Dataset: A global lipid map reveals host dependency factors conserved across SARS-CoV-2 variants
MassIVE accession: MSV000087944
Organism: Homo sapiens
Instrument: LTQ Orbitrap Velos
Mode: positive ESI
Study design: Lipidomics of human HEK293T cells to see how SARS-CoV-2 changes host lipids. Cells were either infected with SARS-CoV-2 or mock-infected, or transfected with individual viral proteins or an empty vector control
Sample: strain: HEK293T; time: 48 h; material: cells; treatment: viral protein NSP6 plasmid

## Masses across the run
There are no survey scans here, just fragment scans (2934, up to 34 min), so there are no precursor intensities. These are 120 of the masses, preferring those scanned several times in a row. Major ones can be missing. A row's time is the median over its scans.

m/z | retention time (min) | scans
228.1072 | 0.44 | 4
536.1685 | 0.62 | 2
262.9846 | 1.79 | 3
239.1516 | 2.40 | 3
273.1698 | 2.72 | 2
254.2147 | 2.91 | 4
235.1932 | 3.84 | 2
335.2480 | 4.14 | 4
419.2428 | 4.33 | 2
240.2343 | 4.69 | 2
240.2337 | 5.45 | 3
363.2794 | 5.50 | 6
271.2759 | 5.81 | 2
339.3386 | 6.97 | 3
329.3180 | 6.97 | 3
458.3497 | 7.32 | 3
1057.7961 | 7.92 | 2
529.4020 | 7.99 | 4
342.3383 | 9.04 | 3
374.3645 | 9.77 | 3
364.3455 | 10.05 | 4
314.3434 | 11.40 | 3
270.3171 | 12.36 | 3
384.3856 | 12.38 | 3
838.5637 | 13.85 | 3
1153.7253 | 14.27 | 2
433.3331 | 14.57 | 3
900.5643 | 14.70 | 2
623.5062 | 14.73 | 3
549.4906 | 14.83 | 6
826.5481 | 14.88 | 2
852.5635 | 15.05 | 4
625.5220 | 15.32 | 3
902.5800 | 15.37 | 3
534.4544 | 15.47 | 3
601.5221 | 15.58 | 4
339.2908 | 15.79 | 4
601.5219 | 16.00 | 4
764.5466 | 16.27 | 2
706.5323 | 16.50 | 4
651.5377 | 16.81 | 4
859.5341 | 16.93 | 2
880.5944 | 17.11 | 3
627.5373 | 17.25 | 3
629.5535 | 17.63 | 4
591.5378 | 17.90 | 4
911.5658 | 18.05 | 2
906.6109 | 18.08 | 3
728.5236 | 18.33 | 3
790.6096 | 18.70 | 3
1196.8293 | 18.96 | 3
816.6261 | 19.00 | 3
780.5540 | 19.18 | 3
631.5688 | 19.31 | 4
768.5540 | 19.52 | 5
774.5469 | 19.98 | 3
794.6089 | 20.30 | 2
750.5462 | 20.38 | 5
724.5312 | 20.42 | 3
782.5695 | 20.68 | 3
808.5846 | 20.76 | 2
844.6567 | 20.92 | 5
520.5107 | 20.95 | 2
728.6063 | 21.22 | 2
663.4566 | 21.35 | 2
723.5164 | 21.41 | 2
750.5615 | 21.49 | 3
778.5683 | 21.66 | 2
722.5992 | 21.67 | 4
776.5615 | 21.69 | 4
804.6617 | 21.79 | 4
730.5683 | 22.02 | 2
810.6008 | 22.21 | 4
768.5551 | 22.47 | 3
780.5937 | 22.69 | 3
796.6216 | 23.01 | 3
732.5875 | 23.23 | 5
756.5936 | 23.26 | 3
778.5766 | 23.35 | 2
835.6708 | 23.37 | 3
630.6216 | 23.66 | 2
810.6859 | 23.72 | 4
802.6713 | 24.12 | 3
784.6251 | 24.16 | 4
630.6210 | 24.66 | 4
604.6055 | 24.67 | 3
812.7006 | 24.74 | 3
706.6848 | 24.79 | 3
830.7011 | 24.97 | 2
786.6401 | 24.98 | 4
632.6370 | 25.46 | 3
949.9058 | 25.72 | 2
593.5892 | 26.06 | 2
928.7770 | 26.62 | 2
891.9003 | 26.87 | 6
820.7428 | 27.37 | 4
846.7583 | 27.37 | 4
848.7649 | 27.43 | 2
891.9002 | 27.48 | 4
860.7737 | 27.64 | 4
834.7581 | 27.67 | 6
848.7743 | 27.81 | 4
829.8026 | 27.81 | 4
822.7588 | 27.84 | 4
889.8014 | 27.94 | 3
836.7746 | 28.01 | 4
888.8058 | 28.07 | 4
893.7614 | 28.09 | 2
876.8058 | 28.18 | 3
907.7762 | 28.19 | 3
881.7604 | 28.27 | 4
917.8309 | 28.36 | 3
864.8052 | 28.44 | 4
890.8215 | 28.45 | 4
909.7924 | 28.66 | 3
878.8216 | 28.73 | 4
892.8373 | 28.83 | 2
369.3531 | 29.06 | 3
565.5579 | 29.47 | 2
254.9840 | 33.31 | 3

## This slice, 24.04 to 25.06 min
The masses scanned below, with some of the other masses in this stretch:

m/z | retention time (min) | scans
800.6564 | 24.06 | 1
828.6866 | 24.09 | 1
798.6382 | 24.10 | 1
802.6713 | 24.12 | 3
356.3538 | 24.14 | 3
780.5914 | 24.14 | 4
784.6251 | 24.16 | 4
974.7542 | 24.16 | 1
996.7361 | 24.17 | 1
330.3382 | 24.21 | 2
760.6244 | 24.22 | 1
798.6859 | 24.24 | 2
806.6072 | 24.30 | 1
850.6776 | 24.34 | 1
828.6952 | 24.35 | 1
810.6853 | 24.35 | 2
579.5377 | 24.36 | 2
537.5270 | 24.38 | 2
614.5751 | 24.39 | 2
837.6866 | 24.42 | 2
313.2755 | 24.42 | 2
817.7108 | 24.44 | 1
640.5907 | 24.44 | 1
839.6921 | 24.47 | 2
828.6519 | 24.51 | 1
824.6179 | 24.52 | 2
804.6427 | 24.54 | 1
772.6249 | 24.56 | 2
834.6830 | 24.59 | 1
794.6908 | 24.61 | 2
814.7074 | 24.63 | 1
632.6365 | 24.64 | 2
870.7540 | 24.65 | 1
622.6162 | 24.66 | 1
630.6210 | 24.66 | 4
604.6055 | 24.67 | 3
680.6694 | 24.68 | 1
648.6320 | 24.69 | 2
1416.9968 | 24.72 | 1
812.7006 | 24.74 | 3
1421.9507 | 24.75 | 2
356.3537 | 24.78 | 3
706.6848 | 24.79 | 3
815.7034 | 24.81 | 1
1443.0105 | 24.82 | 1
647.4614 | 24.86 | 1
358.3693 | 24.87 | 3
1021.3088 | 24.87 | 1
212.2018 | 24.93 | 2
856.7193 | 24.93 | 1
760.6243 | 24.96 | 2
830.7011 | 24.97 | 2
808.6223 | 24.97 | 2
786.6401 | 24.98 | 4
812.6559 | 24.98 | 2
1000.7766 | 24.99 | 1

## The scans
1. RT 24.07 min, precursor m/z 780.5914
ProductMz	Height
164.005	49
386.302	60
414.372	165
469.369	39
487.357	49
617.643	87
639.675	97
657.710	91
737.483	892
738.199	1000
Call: Best ion formula, uncertain: C43H84NNaO7P+. Another ion of the same compound would help confirm this. Some main peaks are unassigned, so the spectrum may be mixed.

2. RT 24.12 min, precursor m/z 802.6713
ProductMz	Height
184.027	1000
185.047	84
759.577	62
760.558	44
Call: Best ion formula, uncertain: C46H93NO7P+. This scan alone may not settle the call.

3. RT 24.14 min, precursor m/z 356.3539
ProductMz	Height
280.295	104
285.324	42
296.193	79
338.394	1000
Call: The ion is C22H46NO2+. Some main peaks are unassigned, so the spectrum may be mixed.

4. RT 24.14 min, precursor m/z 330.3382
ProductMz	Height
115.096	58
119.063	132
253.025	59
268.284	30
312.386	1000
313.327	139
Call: Best ion formula, uncertain: C20H44NO2+. This scan alone may not settle the call. Some main peaks are unassigned, so the spectrum may be mixed.

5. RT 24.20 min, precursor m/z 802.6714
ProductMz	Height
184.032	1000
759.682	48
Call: Tentatively the lipid PC O-38:1 (C46H92NO7P, [M+H]+). (p = 0.54)

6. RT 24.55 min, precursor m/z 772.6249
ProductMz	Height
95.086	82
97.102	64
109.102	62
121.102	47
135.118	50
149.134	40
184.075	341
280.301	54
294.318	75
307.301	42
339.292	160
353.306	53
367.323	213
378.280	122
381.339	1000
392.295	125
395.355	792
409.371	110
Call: Ion C44H87NO7P+, likely [M+H]+ of C44H86NO7P; structure open. (p = 1.00). Likely class: Glycerophospholipids.
Peak formulas, by exact mass: 95.086 = C7H11+; 97.102 = C7H13+; 109.102 = C8H13+; 121.102 = C9H13+; 135.118 = C10H15+; 149.134 = C11H17+; 184.075 = C5H15NO4P+; 280.301 = C19H38N+; 294.318 = C20H40N+; 307.301 = C21H39O+; 339.292 = C21H39O3+; 353.306 = C22H41O3+; 367.323 = C23H43O3+; 381.339 = C24H45O3+; 392.295 = C20H43NO4P+; 395.355 = C25H47O3+; 409.371 = C26H49O3+

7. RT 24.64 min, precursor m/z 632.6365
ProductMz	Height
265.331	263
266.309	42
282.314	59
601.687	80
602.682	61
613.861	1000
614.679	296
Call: Reads as inorganic or metal-containing ion. (p = 0.80)

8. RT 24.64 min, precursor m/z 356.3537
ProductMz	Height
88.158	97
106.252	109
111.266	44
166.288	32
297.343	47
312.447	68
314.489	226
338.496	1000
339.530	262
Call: The ion is C22H46NO2+. Some main peaks are unassigned, so the spectrum may be mixed.

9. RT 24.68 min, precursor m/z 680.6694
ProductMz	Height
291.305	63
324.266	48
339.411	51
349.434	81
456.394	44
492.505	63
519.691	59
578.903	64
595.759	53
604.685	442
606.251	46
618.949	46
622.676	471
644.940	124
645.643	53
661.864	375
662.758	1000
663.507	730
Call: Reads as inorganic or metal-containing ion. (p = 0.65)

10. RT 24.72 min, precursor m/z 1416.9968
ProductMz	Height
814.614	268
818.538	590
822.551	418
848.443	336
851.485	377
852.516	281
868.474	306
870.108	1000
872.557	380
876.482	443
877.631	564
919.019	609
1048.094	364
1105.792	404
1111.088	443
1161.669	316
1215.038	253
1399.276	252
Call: Best ion formula, uncertain: C77H144NO17P2+.

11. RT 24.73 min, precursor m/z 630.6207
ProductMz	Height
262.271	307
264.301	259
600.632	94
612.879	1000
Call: The ion is C42H80NO2+. This scan alone may not settle the call. Some main peaks are unassigned, so the spectrum may be mixed.

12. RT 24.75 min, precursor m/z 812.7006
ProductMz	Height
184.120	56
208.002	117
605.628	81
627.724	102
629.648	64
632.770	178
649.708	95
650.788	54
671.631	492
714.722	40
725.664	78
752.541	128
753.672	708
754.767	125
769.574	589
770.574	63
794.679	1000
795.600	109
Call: Best ion formula, uncertain: C48H94NO8+. This scan alone may not settle the call.

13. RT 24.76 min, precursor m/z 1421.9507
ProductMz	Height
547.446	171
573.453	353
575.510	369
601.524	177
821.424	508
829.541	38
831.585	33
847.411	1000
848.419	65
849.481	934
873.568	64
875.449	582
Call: Best ion formula, uncertain: C77H140NaO17P2+. Another ion of the same compound would help confirm this. Some main peaks are unassigned, so the spectrum may be mixed.

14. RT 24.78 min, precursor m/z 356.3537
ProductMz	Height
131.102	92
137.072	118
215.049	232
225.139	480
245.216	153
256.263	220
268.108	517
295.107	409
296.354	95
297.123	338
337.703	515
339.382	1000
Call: The ion is C22H46NO2+. Some main peaks are unassigned, so the spectrum may be mixed.

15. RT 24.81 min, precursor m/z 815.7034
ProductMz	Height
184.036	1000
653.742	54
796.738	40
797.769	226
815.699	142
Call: Best ion formula, uncertain: C47H96N2O6P+. This scan alone may not settle the call.

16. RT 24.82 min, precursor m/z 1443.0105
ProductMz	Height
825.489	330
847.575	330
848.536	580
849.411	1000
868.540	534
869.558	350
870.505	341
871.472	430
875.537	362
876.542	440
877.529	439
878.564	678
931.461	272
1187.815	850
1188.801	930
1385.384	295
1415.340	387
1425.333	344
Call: Best ion formula, uncertain: C79H146NO17P2+. Some main peaks are unassigned, so the spectrum may be mixed.

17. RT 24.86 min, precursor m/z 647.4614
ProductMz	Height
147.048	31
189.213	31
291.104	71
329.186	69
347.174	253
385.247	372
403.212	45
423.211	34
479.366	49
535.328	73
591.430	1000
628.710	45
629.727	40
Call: The ion is C42H64O3P+. This scan alone may not settle the call.

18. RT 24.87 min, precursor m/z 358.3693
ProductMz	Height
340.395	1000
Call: The ion is C22H48NO2+. This scan alone may not settle the call.

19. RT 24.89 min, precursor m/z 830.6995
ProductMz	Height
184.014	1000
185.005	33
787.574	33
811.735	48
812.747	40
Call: Best ion formula, uncertain: C48H97NO7P+. This scan alone may not settle the call. (p = 0.53)

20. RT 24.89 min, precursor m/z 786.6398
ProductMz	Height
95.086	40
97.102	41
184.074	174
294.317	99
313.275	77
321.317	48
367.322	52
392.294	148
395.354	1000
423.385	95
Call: Tentatively the lipid PE O-40:2 (C45H88NO7P, [M+H]+). (p = 0.55).
Peak formulas, by exact mass: 95.086 = C7H11+; 97.102 = C7H13+; 184.074 = C5H15NO4P+; 294.317 = C20H40N+; 313.275 = C19H37O3+; 321.317 = C22H41O+; 367.322 = C23H43O3+; 392.294 = C20H43NO4P+; 395.354 = C25H47O3+; 423.385 = C27H51O3+

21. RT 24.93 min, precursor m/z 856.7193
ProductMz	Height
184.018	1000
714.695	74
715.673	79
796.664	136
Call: Best ion formula, uncertain: C50H99NO7P+. This scan alone may not settle the call. (p = 0.72).
Peak formulas, by exact mass: 184.018 = C7H7NO3P+; 714.695 = C44H93NO3P+ (C6H6O4 lost); 796.664 = C47H91NO6P+ (C3H8O lost)

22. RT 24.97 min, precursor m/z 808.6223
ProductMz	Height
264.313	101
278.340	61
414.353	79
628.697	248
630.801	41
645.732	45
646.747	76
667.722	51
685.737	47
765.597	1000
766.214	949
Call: Appears at about the same time as scan 20, and the two masses fit one molecule, C45H88NO7P, as [M+H]+ there and [M+Na]+ here. Going by this scan only: Best ion formula, uncertain: C47H87NO7P+. This scan alone may not settle the call. Some main peaks are unassigned, so the spectrum may be mixed.

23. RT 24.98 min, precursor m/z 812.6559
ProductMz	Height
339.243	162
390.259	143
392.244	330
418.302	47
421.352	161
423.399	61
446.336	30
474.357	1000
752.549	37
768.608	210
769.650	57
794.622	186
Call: The ion is C47H91NO7P+. This scan alone may not settle the call.

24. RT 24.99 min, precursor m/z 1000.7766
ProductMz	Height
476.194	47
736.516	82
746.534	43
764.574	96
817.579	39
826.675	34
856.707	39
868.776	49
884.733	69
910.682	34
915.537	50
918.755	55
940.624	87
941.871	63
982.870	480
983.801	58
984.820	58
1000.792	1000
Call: Best ion formula, uncertain: C60H107NO8P+. This scan alone may not settle the call.

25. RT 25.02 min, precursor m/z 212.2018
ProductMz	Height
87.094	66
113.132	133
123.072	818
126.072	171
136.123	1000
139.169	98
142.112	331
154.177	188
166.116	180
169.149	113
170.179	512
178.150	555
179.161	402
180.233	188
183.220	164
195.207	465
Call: Best ion formula, uncertain: C13H26NO+. Some main peaks are unassigned, so the spectrum may be mixed.

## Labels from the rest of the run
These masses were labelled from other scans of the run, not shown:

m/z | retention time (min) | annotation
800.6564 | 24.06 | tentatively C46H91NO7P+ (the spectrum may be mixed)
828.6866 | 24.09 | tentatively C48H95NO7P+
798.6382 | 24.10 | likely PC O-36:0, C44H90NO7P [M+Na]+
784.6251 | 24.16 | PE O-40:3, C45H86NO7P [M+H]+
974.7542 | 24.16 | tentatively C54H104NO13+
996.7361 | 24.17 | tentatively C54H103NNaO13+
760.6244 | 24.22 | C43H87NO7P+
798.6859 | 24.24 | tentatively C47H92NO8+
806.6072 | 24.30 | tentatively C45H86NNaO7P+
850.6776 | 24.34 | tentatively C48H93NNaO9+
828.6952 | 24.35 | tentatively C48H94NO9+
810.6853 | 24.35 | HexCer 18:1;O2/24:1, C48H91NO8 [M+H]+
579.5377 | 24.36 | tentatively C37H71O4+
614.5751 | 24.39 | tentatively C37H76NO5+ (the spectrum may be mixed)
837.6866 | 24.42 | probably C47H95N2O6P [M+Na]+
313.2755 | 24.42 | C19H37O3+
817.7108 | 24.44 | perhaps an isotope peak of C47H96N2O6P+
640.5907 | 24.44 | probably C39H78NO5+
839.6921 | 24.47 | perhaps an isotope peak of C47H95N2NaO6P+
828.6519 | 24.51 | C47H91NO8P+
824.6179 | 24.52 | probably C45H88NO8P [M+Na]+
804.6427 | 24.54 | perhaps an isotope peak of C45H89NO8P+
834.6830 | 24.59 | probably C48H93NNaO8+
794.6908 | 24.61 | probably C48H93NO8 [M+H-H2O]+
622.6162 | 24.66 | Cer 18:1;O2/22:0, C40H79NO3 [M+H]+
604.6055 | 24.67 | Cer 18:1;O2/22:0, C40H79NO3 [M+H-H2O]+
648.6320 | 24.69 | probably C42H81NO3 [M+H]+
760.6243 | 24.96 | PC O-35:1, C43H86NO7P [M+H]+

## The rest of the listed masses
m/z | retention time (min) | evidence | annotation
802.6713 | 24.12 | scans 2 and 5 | tentatively PC O-38:1, C46H92NO7P [M+H]+
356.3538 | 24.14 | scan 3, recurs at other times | probably C22H46NO2+ (the spectrum may be mixed) (perhaps background, or a peak's tail)
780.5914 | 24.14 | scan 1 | tentatively C43H84NNaO7P+ (the spectrum may be mixed)
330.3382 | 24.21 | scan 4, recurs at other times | tentatively C20H44NO2+ (the spectrum may be mixed) (perhaps background, or a peak's tail)
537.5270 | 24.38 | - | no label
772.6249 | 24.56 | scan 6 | probably C44H86NO7P [M+H]+
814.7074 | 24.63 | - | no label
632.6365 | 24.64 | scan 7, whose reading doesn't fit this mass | no label
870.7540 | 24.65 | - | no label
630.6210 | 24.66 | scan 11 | probably C42H80NO2+ (the spectrum may be mixed)
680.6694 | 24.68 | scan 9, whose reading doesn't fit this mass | no label
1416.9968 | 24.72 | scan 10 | tentatively C77H144NO17P2+
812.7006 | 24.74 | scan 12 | tentatively C48H94NO8+
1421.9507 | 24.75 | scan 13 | tentatively C77H140NaO17P2+ (the spectrum may be mixed)
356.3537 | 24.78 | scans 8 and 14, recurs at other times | probably C22H46NO2+ (the spectrum may be mixed) (perhaps background, or a peak's tail)
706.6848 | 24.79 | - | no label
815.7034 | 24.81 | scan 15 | tentatively C47H96N2O6P+
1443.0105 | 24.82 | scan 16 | tentatively C79H146NO17P2+ (the spectrum may be mixed)
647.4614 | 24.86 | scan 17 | probably C42H64O3P+
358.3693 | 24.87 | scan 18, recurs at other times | probably C22H48NO2+ (perhaps background, or a peak's tail)
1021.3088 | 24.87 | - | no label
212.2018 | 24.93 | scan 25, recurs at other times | tentatively C13H26NO+ (the spectrum may be mixed) (perhaps background, or a peak's tail)
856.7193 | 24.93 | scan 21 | tentatively C50H99NO7P+
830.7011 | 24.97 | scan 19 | tentatively C48H97NO7P+
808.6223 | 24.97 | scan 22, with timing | tentatively C47H87NO7P+ (the spectrum may be mixed), though it may just be [M+Na]+ of the molecule that gives 786.6401 (tentatively PE O-40:2)
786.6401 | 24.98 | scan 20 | tentatively PE O-40:2, C45H88NO7P [M+H]+
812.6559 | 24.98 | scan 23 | probably C47H91NO7P+
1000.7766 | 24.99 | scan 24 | tentatively C60H107NO8P+